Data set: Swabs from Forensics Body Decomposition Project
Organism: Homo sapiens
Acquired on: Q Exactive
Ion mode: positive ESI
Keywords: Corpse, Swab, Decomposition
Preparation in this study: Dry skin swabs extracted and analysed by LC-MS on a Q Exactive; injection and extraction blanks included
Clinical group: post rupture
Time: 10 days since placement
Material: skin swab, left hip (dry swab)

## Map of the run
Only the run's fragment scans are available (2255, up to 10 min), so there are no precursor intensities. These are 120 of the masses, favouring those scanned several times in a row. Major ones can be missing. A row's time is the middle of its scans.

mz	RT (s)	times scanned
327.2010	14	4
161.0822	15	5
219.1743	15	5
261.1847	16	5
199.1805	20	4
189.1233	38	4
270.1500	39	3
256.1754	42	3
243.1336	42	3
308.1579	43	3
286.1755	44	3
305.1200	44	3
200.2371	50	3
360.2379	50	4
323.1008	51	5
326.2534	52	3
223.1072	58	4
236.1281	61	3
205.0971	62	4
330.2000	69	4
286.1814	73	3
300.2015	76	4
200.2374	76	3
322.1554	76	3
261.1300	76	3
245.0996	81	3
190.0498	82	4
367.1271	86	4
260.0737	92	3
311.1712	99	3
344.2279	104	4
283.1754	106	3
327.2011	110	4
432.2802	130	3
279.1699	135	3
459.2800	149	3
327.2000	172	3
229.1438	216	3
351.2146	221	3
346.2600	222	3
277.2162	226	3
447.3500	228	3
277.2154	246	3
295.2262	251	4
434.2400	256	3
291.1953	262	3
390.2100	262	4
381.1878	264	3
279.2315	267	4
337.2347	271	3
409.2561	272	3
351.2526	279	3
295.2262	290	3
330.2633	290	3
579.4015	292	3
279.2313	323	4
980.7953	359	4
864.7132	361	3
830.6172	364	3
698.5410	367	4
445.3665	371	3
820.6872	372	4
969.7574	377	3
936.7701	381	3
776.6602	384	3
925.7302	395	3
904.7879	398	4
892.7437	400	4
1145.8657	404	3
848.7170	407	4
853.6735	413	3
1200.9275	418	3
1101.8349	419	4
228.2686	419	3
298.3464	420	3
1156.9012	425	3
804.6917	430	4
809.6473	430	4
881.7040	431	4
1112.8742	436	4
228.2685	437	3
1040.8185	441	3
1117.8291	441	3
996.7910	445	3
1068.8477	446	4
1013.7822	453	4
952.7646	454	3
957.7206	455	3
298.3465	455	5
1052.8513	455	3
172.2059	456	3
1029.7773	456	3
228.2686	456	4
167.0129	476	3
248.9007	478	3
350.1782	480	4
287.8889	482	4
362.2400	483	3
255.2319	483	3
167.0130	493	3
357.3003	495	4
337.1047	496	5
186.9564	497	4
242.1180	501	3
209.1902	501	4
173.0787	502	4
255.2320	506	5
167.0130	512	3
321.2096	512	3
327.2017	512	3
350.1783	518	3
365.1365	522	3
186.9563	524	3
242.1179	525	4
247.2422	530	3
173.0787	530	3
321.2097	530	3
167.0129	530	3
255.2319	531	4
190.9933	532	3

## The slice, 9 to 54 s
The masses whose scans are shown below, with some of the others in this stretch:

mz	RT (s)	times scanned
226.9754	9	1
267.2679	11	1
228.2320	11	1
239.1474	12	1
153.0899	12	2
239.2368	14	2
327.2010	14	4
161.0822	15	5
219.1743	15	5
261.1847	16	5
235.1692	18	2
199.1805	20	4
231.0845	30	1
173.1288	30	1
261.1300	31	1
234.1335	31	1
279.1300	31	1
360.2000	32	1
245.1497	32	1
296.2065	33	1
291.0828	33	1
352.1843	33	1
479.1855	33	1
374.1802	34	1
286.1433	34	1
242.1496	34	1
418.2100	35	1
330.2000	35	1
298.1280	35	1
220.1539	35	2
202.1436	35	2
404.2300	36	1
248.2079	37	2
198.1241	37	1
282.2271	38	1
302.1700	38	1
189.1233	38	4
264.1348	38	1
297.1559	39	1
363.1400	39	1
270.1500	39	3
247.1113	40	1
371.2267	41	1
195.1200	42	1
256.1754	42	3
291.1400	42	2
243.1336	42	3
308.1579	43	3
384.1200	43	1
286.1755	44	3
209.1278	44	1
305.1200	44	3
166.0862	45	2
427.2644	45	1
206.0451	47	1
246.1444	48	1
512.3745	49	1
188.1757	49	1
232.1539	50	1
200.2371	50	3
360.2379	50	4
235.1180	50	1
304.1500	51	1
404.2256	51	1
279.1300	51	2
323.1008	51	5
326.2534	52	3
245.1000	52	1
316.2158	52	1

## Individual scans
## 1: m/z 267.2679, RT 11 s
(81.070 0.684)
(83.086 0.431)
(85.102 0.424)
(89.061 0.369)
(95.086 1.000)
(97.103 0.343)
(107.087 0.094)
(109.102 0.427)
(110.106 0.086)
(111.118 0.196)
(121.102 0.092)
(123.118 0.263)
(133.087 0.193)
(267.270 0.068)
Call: The ion is C18H35O+. A better scan would help confirm this. (p = 0.98).
Peak assignments: 81.070 = C6H9+ (C12H26O lost); 83.086 = C6H11+ (C12H24O lost); 85.102 = C6H13+ (C12H22O lost); 95.086 = C7H11+ (C11H24O lost); 111.118 = C8H15+ (C10H20O lost); 121.102 = C9H13+; 267.270 = C18H35O+ precursor

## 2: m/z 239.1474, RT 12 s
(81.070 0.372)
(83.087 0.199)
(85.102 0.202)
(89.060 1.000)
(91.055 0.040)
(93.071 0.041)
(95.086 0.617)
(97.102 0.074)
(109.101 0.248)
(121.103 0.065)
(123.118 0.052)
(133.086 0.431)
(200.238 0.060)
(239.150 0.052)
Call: The ion is C10H23O6+. (p = 0.98). Likely class: Organooxygen compounds. Possibly formed in the source.
Peak assignments: 81.070 = C6H9+; 89.060 = C4H9O2+ (C6H14O4 lost); 93.071 = C7H9+; 95.086 = C7H11+; 97.102 = C7H13+; 109.101 = C8H13+; 239.150 = C10H23O6+ precursor

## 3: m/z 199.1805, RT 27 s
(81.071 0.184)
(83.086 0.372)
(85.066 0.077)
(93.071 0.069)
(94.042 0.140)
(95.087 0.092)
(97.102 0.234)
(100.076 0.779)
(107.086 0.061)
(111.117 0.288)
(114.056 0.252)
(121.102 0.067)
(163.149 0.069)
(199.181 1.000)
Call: Tentative composition C11H23N2O+. The call may need more than this one scan. (p = 0.75).
Structure candidates for C11H22N2O [M+H]+, most likely first: 0.16 Cycluron, CN(C)C(=O)NC1CCCCCCC1; 0.84 not listed
Peak assignments: 83.086 = C6H11+ (C5H12N2O lost); 85.066 = C5H9O+ (C6H14N2 lost); 93.071 = C7H9+; 94.042 = C6H6O+•; 95.087 = C7H11+ (C4H12N2O lost); 100.076 = C5H10NO+ (C6H13N lost); 107.086 = C8H11+; 111.117 = C8H15+ (C3H8N2O lost); 121.102 = C9H13+; 199.181 = C11H23N2O+ precursor

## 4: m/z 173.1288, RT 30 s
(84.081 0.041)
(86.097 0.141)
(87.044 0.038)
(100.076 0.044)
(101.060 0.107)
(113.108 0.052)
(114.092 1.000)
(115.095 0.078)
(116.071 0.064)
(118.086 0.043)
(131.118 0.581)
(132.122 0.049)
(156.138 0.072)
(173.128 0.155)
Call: The ion is C8H17N2O2+. (p = 1.00). Likely class: Carboxylic acids and derivatives.
Peak assignments: 84.081 = C5H10N+ (C3H7NO2 lost); 86.097 = C5H12N+ (C3H5NO2 lost); 100.076 = C5H10NO+ (C3H7NO lost); 101.060 = C5H9O2+ (C3H8N2 lost); 113.108 = C6H13N2+ (C2H4O2 lost); 114.092 = C6H12NO+ (C2H5NO lost); 116.071 = C5H10NO2+ (C3H7N lost); 118.086 = C5H12NO2+ (C3H5N lost); 131.118 = C6H15N2O+ (C2H2O lost); 173.128 = C8H17N2O2+ precursor

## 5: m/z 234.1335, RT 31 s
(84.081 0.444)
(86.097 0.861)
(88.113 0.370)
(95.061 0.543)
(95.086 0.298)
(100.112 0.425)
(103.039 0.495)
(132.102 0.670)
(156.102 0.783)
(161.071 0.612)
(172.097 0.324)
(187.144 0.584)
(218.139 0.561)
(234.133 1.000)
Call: C10H20NO5+; most likely C10H19NO5 as [M+H]+. No structure assigned. (p = 0.91).
Structure candidates for C10H19NO5 [M+H]+, most likely first: 0.14 CC(C)CC(NC(C(=O)O)C(C)O)C(=O)O; 0.08 CC(C)CC(NC(=O)CC(O)CO)C(=O)O (in silico); 0.06 CCC(C)C(NC(=O)CC(O)CO)C(=O)O (in silico); 0.72 not listed
Peak assignments: 84.081 = C5H10N+ (C5H10O5 lost); 86.097 = C5H12N+ (C5H8O5 lost); 88.113 = C5H14N+ (C5H6O5 lost); 95.086 = C7H11+ (C3H9NO5 lost); 100.112 = C6H14N+ (C4H6O5 lost); 103.039 = C4H7O3+ (C6H13NO2 lost); 132.102 = C6H14NO2+ (C4H6O3 lost); 156.102 = C8H14NO2+ (C2H6O3 lost); 172.097 = C8H14NO3+ (C2H6O2 lost); 234.133 = C10H20NO5+ precursor

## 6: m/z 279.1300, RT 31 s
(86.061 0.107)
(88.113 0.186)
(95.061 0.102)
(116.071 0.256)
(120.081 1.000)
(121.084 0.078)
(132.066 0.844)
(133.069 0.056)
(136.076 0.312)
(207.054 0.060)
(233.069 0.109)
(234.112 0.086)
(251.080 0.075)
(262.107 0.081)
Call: Candidate ion formulas, none certain: C9H19N4O6+, score 0.81. The first would be C9H18N4O6 as [M+H]+. Under C9H19N4O6+: assigned ions: 136.076 C8H10NO+, 132.066 C5H10NO3+, 120.081 C8H10N+, 116.071 C5H10NO2+, 95.061 C5H7N2+, 88.113 C5H14N+, 86.061 C4H8NO+. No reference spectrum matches.

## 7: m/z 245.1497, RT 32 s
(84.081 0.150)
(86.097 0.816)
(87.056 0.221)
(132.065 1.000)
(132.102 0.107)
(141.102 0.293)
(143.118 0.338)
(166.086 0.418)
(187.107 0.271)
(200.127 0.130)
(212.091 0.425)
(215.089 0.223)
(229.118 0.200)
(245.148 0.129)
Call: Small ions: 132.065 C5H10NO3+, 87.056 C3H7N2O+, 86.097 C5H12N+, 84.081 C5H10N+. Often a marker: 86.097 (leucine or isoleucine immonium), 84.081 (lysine or pipecolate immonium); isomers are possible. Candidate ion formulas, none certain: C11H21N2O4+, score 0.28. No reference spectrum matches.

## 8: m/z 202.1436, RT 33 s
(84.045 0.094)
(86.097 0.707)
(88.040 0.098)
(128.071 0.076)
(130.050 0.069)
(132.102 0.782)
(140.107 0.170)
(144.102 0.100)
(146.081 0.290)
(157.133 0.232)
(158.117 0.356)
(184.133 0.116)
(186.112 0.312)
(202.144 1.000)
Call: The ion is C10H20NO3+. (p = 1.00). Likely class: Carboxylic acids and derivatives.
Peak assignments: 84.045 = C4H6NO+ (C6H14O2 lost); 86.097 = C5H12N+ (C5H8O3 lost); 88.040 = C3H6NO2+ (C7H14O lost); 128.071 = C6H10NO2+ (C4H10O lost); 130.050 = C5H8NO3+ (C5H12 lost); 132.102 = C6H14NO2+ (C4H6O lost); 140.107 = C8H14NO+ (C2H6O2 lost); 144.102 = C7H14NO2+ (C3H6O lost); 146.081 = C6H12NO3+ (C4H8 lost); 158.117 = C8H16NO2+ (C2H4O lost); 184.133 = C10H18NO2+ (H2O lost); 186.112 = C9H16NO3+ (CH4 lost); 202.144 = C10H20NO3+ precursor

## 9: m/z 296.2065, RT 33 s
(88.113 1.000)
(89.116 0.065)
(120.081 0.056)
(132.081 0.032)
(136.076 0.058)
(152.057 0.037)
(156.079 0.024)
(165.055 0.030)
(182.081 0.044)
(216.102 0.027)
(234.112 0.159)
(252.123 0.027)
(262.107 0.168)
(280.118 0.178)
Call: Small ions: 88.113 C5H14N+. Candidate ion formulas, none certain: C13H30NO6+, score 0.17. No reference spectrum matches.

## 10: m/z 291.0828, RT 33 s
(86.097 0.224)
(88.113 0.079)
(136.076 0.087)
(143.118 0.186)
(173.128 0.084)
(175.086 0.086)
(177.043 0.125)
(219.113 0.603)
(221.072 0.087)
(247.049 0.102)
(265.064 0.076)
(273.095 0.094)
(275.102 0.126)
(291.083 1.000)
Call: Small ions: 88.113 C5H14N+, 86.097 C5H12N+. Often a marker: 86.097 (leucine or isoleucine immonium); isomers are possible. Formula: undetermined. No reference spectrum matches.

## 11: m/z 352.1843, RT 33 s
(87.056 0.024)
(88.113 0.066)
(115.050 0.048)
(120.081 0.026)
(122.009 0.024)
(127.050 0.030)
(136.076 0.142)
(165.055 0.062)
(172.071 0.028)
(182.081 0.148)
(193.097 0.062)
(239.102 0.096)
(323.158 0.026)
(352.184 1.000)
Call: Small ions: 172.071 C6H10N3O3+, 127.050 C5H7N2O2+, 120.081 C8H10N+, 115.050 C4H7N2O2+, 88.113 C5H14N+, 87.056 C3H7N2O+. Often a marker: 120.081 (phenylalanine immonium); isomers are possible. Formula: undetermined. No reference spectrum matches.

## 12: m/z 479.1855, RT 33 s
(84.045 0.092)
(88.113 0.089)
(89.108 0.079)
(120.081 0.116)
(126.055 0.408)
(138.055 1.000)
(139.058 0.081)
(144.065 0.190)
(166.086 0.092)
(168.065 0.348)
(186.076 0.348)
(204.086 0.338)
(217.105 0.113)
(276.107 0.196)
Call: [M+H-H2O]+ of C19H32N2O13; probably (NAG)(NAM)-None, CC(=O)NC1C(OC2C(CO)OC(O)C(NC(C)=O)C2OC(C)C(=O)O)OC(CO)C(O)C1O or a near isomer. (p = 0.80). Likely class: Organooxygen compounds.
Structure candidates, most likely first: 0.47 (NAG)(NAM)-None, CC(=O)NC1C(OC2C(CO)OC(O)C(NC(C)=O)C2OC(C)C(=O)O)OC(CO)C(O)C1O as [M+H-H2O]+; 0.07 (NAG)(anNAM)-None, CC(=O)NC1C(OC2C3COC(O3)C(NC(C)=O)C2OC(C)C(=O)O)OC(CO)C(O)C1O as [M+H]+; 0.07 beta-MurNAc-(1->4)-GlcpNAc, CC(=O)NC1C(O)OC(CO)C(OC2OC(CO)C(O)C(OC(C)C(=O)O)C2NC(C)=O)C1O as [M+H-H2O]+; 0.03 CC(=O)NC1C(OC(=O)C(C)OC2C(O)C(CO)OC(O)C2NC(C)=O)OC(CO)C(O)C1O as [M+H-H2O]+; 0.36 not listed
Peak assignments: 84.045 = C4H6NO+; 88.113 = C5H14N+; 89.108 = C4H13N2+; 120.081 = C8H10N+; 126.055 = C6H8NO2+; 138.055 = C7H8NO2+; 144.065 = C6H10NO3+; 166.086 = C9H12NO2+; 168.065 = C8H10NO3+; 186.076 = C8H12NO4+; 204.086 = C8H14NO5+; 276.107 = C11H18NO7+

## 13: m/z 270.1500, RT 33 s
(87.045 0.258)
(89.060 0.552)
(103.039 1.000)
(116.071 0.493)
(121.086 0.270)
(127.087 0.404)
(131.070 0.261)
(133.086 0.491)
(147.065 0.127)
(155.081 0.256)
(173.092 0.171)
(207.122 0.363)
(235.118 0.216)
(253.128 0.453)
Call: Tentative composition C17H20NO2+. The call may need more than this one scan. Some main peaks are unassigned, so the spectrum may be mixed.

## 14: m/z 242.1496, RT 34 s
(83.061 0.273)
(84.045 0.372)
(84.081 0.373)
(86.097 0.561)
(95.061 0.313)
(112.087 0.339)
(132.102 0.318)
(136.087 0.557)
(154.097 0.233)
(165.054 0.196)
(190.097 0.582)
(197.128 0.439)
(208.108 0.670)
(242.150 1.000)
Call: Tentative composition C11H20N3O3+. (p = 0.89). Likely class: Carboxylic acids and derivatives.
Peak assignments: 83.061 = C4H7N2+ (C7H13NO3 lost); 84.045 = C4H6NO+ (C7H14N2O2 lost); 84.081 = C5H10N+ (C6H10N2O3 lost); 86.097 = C5H12N+ (C6H8N2O3 lost); 95.061 = C5H7N2+ (C6H13NO3 lost); 112.087 = C5H10N3+ (C6H10O3 lost); 132.102 = C6H14NO2+ (C5H6N2O lost); 136.087 = C7H10N3+ (C4H10O3 lost); 154.097 = C7H12N3O+ (C4H8O2 lost); 190.097 = C10H12N3O+; 197.128 = C10H17N2O2+ (CH3NO lost); 208.108 = C10H14N3O2+; 242.150 = C11H20N3O3+ precursor

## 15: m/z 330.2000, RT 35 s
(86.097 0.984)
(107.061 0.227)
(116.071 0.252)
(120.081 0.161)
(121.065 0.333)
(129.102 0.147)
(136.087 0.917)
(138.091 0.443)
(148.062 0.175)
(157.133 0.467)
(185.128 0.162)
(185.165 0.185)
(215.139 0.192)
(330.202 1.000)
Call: Small ions: 136.087 C7H10N3+, 120.081 C8H10N+, 116.071 C5H10NO2+, 107.061 C6H7N2+, 86.097 C5H12N+. Often a marker: 120.081 (phenylalanine immonium), 86.097 (leucine or isoleucine immonium); isomers are possible. Formula: undetermined. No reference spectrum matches.

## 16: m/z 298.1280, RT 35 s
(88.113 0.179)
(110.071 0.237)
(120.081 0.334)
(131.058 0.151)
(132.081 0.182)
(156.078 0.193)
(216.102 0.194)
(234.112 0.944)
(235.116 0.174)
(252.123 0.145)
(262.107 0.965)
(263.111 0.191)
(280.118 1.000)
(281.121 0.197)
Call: C14H20NO6+; most likely C14H19NO6 as [M+H]+. No structure assigned. (p = 0.96). Likely class: Carboxylic acids and derivatives.
Structure candidates for C14H19NO6 [M+H]+, most likely first: 0.24 O=C(O)C(Cc1ccccc1)NCC1(O)OCC(O)C1O; 0.19 O=C(O)C(Cc1ccccc1)NCC(=O)C(O)C(O)CO; 0.57 not listed
Peak assignments: 88.113 = C5H14N+; 120.081 = C8H10N+ (C6H10O6 lost); 132.081 = C9H10N+ (C5H10O6 lost); 216.102 = C13H14NO2+; 234.112 = C13H16NO3+ (CH2O2 + H2O lost); 252.123 = C13H18NO4+ (CH2O2 lost); 262.107 = C14H16NO4+ (2 H2O lost); 280.118 = C14H18NO5+ (H2O lost)

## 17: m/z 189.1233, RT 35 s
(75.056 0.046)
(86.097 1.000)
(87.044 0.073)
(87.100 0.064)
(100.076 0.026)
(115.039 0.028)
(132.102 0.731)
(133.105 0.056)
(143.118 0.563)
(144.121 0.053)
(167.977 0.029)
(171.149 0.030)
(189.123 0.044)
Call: The ion is C8H17N2O3+. (p = 1.00). Likely class: Carboxylic acids and derivatives.
Peak assignments: 75.056 = C2H7N2O+ (C6H10O2 lost); 86.097 = C5H12N+ (C3H5NO3 lost); 87.044 = C4H7O2+ (C4H10N2O lost); 132.102 = C6H14NO2+ (C2H3NO lost); 143.118 = C7H15N2O+ (CH2O2 lost); 189.123 = C8H17N2O3+ precursor

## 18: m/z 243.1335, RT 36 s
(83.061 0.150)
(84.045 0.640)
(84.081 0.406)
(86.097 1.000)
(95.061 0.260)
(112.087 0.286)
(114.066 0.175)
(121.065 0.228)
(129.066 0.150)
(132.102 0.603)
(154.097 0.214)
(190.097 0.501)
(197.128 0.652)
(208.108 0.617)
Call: C11H19N2O4+; most likely C11H18N2O4 as [M+H]+. No structure assigned. (p = 0.92). Likely class: Carboxylic acids and derivatives.
Structure candidates for C11H18N2O4 [M+H]+, most likely first: 0.22 Pyroglutamylleucine, CC(C)CC(NC(=O)C1CCC(=O)N1)C(=O)O; 0.15 PyroglutamylIsoleucine, CCC(C)C(NC(=O)C1CCC(=O)N1)C(=O)O; 0.05 2-[(5-oxopyrrolidine-2-carbonyl)amino]hexanoic acid, CCCCC(NC(=O)C1CCC(=O)N1)C(=O)O; 0.58 not listed
Peak assignments: 83.061 = C4H7N2+ (C7H12O4 lost); 84.045 = C4H6NO+ (C7H13NO3 lost); 84.081 = C5H10N+ (C6H9NO4 lost); 86.097 = C5H12N+ (C6H7NO4 lost); 95.061 = C5H7N2+ (C6H12O4 lost); 121.065 = C8H9O+ (C3H10N2O3 lost); 129.066 = C5H9N2O2+ (C6H10O2 lost); 132.102 = C6H14NO2+ (C5H5NO2 lost); 197.128 = C10H17N2O2+ (CH2O2 lost)

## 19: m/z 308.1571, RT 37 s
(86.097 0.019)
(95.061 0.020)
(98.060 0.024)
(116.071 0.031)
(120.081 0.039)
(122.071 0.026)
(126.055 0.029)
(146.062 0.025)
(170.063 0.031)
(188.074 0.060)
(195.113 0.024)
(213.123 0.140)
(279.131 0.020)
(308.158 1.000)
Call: Tentative composition C13H23N3NaO4+. (p = 0.53).
Peak assignments: 86.097 = C5H12N+; 95.061 = C5H7N2+; 98.060 = C5H8NO+; 116.071 = C5H10NO2+ (C8H13N2NaO2 lost); 120.081 = C8H10N+ (C5H13N2NaO4 lost); 122.071 = C6H8N3+ (C7H15NaO4 lost); 126.055 = C6H8NO2+ (C7H15N2NaO2 lost); 195.113 = C10H15N2O2+ (C3H8NNaO2 lost); 213.123 = C10H17N2O3+ (C3H6NNaO lost); 279.131 = C12H20N2NaO4+ (CH3N lost); 308.158 = C13H23N3NaO4+ precursor

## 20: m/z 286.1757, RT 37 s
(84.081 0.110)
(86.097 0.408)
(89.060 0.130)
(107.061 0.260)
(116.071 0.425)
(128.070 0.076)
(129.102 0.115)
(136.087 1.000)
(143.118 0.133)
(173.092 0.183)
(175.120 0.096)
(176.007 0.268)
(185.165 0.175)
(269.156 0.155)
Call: Small ions: 173.092 C7H13N2O3+, 136.087 C7H10N3+, 116.071 C5H10NO2+, 107.061 C6H7N2+, 89.060 C4H9O2+, 86.097 C5H12N+, 84.081 C5H10N+. Often a marker: 86.097 (leucine or isoleucine immonium); isomers are possible. Candidate ion formulas, none certain: C13H24N3O4+, score 0.22. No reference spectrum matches.

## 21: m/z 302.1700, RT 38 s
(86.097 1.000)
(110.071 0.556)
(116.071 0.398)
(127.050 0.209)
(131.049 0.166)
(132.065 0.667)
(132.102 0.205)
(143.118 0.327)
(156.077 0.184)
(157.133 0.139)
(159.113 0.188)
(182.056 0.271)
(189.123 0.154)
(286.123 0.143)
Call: Tentative composition C13H24N3O5+. (p = 0.57).
Structure candidates for C13H23N3O5 [M+H]+, most likely first: 0.32 CC(C)CC(NC(=O)CN)C(=O)N1CC(O)CC1C(=O)O; 0.68 not listed
Peak assignments: 86.097 = C5H12N+; 110.071 = C5H8N3+ (C8H16O5 lost); 116.071 = C5H10NO2+ (C8H14N2O3 lost); 127.050 = C5H7N2O2+ (C8H17NO3 lost); 131.049 = C9H7O+; 132.065 = C5H10NO3+ (C8H14N2O2 lost); 132.102 = C6H14NO2+ (C7H10N2O3 lost); 143.118 = C7H15N2O+ (C6H9NO4 lost); 156.077 = C6H10N3O2+ (C7H14O3 lost); 157.133 = C8H17N2O+ (C5H7NO4 lost); 159.113 = C7H15N2O2+ (C6H9NO3 lost); 189.123 = C8H17N2O3+ (C5H7NO2 lost)

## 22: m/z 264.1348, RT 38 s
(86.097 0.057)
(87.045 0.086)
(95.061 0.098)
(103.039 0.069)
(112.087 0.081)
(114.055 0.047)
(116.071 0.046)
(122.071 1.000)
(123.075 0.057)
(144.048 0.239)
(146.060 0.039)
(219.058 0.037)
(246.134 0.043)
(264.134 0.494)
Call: Small ions: 103.039 C4H7O3+, 95.061 C5H7N2+, 87.045 C4H7O2+, 86.097 C5H12N+. Candidate ion formulas, none certain: C13H18N3O3+, score 0.08. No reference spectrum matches.

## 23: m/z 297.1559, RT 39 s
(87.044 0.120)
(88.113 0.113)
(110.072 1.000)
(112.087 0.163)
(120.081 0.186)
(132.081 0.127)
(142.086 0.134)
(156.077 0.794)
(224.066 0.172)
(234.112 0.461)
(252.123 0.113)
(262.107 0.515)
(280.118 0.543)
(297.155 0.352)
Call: C13H21N4O4+; most likely C13H20N4O4 as [M+H]+. No structure assigned. A better scan would help confirm this. (p = 0.82).
Peak assignments: 87.044 = C4H7O2+; 88.113 = C5H14N+; 110.072 = C5H8N3+ (C8H13NO4 lost); 112.087 = C5H10N3+ (C8H11NO4 lost); 120.081 = C8H10N+ (C5H11N3O4 lost); 132.081 = C9H10N+ (C4H11N3O4 lost); 142.086 = C7H12NO2+ (C6H9N3O2 lost); 156.077 = C6H10N3O2+ (C7H11NO2 lost); 224.066 = C9H10N3O4+ (C4H11N lost); 297.155 = C13H21N4O4+ precursor

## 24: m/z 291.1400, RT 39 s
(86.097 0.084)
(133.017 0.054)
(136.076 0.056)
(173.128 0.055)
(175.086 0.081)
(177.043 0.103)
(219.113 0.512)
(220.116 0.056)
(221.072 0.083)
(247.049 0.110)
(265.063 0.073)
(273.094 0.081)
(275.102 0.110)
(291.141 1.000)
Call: Small ions: 86.097 C5H12N+. Often a marker: 86.097 (leucine or isoleucine immonium); isomers are possible. Formula: undetermined. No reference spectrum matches.

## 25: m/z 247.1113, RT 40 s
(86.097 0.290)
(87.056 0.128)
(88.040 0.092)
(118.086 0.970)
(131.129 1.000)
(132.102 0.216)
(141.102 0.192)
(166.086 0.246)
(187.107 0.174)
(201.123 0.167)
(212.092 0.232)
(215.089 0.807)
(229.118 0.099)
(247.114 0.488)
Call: Small ions: 118.086 C5H12NO2+, 88.040 C3H6NO2+, 87.056 C3H7N2O+, 86.097 C5H12N+. Often a marker: 86.097 (leucine or isoleucine immonium); isomers are possible. Formula: undetermined. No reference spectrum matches.

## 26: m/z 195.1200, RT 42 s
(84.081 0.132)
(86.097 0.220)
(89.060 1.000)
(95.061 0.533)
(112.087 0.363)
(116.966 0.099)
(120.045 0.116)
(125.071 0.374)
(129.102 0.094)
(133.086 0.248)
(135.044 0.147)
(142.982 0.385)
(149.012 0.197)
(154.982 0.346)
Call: Tentative composition C11H16NO2+. What was isolated is the M+1 isotope of that ion.

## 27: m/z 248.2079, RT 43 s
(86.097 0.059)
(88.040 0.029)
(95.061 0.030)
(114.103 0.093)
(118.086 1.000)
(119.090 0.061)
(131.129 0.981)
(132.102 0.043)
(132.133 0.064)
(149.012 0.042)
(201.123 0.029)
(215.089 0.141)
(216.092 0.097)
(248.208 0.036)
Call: Small ions: 131.129 C5H15N4+. Candidate ion formulas, none certain: C10H26N5O2+, score 0.27. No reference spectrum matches.

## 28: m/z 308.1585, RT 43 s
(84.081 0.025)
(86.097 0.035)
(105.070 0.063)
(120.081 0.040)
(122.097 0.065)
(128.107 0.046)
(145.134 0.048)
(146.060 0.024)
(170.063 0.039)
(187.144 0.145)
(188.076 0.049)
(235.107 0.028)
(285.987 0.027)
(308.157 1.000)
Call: Small ions: 122.097 C8H12N+, 120.081 C8H10N+, 105.070 C8H9+, 86.097 C5H12N+, 84.081 C5H10N+. Often a marker: 120.081 (phenylalanine immonium), 86.097 (leucine or isoleucine immonium), 84.081 (lysine or pipecolate immonium); isomers are possible. Formula: undetermined. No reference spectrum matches.

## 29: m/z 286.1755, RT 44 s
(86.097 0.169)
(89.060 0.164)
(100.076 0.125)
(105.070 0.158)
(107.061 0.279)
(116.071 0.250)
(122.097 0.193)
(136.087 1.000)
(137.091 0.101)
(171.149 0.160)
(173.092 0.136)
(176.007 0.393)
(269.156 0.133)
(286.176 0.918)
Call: Small ions: 173.092 C7H13N2O3+, 136.087 C7H10N3+, 122.097 C8H12N+, 116.071 C5H10NO2+, 107.061 C6H7N2+, 105.070 C8H9+, 100.076 C5H10NO+, 89.060 C4H9O2+, 86.097 C5H12N+. Often a marker: 89.060 (polyethylene glycol unit), 86.097 (leucine or isoleucine immonium); isomers are possible. Formula: undetermined. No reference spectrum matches.

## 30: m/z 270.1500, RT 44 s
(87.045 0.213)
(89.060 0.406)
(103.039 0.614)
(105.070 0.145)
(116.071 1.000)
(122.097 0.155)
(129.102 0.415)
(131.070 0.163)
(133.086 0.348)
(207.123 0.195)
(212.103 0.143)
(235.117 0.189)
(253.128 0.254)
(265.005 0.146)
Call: Tentative composition C17H20NO2+. The call may need more than this one scan. Some main peaks are unassigned, so the spectrum may be mixed.

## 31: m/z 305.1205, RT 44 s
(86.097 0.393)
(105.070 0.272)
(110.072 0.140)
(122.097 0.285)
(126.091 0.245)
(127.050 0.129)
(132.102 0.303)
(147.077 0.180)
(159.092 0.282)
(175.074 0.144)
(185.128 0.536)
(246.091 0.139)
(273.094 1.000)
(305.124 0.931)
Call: Neutral losses: CH4O to 273.094. Small ions: 147.077 C5H11N2O3+, 127.050 C5H7N2O2+, 122.097 C8H12N+, 105.070 C8H9+, 86.097 C5H12N+. Often a marker: 86.097 (leucine or isoleucine immonium); isomers are possible. Formula: undetermined. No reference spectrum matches.

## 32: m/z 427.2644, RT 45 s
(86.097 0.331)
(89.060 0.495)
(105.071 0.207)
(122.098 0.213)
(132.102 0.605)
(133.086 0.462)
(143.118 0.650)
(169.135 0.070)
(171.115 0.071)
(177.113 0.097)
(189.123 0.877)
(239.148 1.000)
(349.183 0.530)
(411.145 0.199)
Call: Small ions: 105.071 C8H9+, 89.060 C4H9O2+, 86.097 C5H12N+. Often a marker: 89.060 (polyethylene glycol unit), 86.097 (leucine or isoleucine immonium); isomers are possible. Formula: undetermined. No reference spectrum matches.

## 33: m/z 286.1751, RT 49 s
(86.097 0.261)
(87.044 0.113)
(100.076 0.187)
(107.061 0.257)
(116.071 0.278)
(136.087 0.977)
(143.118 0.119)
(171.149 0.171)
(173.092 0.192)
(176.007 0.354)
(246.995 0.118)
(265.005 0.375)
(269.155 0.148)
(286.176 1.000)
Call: Small ions: 173.092 C7H13N2O3+, 136.087 C7H10N3+, 116.071 C5H10NO2+, 107.061 C6H7N2+, 100.076 C5H10NO+, 87.044 C4H7O2+, 86.097 C5H12N+. Often a marker: 86.097 (leucine or isoleucine immonium); isomers are possible. Formula: undetermined. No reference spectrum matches.

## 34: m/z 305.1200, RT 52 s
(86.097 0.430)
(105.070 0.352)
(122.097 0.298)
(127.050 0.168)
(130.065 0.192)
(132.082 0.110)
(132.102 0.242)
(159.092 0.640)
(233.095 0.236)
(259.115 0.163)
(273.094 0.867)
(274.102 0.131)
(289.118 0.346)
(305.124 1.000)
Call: Neutral losses: CH4O to 273.094, CH2O2 to 259.115. Small ions: 105.070 C8H9+, 86.097 C5H12N+. Often a marker: 86.097 (leucine or isoleucine immonium); isomers are possible. Formula: undetermined. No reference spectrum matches.

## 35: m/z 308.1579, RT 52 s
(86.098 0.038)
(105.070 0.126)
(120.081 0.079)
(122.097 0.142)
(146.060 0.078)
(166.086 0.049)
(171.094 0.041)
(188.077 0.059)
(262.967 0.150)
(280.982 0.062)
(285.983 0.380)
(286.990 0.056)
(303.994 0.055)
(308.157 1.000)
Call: Small ions: 122.097 C8H12N+, 120.081 C8H10N+, 105.070 C8H9+. Often a marker: 120.081 (phenylalanine immonium); isomers are possible. Formula: undetermined. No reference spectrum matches.

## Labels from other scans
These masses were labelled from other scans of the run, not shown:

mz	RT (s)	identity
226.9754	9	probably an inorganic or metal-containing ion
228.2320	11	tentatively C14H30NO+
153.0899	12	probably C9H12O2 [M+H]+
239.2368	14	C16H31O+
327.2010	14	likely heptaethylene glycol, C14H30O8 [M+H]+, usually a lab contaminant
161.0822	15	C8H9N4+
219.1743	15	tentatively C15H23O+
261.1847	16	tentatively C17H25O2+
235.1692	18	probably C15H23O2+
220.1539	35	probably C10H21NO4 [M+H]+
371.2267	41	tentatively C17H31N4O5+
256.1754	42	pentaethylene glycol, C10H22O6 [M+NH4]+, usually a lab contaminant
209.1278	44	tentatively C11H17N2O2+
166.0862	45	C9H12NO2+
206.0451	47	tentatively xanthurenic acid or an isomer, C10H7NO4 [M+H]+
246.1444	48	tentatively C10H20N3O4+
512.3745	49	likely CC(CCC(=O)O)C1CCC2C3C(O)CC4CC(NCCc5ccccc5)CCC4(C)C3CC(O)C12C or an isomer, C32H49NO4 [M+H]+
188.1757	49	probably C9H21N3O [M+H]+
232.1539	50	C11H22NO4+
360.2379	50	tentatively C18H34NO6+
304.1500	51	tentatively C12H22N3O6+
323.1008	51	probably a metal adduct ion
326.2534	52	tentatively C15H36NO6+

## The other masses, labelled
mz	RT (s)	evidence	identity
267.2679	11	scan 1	probably C18H35O+
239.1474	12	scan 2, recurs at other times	C10H23O6+ (perhaps background, or a peak's tail)
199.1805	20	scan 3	tentatively C11H23N2O+
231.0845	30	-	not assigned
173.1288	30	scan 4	C8H17N2O2+
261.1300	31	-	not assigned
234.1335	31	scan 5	probably C10H19NO5 [M+H]+
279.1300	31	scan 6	not assigned
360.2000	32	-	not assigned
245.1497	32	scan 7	not assigned
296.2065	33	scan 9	not assigned
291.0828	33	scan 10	not assigned
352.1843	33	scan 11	not assigned
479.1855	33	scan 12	likely (NAG)(NAM)-None or an isomer, C19H32N2O13 [M+H-H2O]+
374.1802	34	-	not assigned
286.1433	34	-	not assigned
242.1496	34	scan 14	tentatively C11H20N3O3+
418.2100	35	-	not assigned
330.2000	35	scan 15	not assigned
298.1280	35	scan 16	probably C14H19NO6 [M+H]+
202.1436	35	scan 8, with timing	probably [M+H-H2O]+ of the molecule that gives 220.1539 (C10H21NO4)
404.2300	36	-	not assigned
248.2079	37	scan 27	not assigned
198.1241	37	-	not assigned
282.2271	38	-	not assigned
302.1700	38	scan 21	tentatively C13H24N3O5+
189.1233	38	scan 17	C8H17N2O3+
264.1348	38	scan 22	not assigned
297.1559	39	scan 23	probably C13H20N4O4 [M+H]+
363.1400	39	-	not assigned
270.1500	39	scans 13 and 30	tentatively C17H20NO2+ (the spectrum may be mixed)
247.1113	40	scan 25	not assigned
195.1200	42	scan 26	perhaps an isotope peak of C11H16NO2+
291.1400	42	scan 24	not assigned
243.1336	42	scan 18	probably C11H18N2O4 [M+H]+
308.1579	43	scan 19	tentatively C13H23N3NaO4+
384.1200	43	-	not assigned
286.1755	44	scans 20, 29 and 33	not assigned
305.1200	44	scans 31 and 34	not assigned
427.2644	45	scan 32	not assigned
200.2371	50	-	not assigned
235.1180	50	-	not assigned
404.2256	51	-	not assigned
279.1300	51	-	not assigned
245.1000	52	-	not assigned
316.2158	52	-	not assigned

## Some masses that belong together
- At 35 s, 2 masses probably come from one molecule, C10H21NO4: 220.1539 [M+H]+ and 202.1436 [M+H-H2O]+.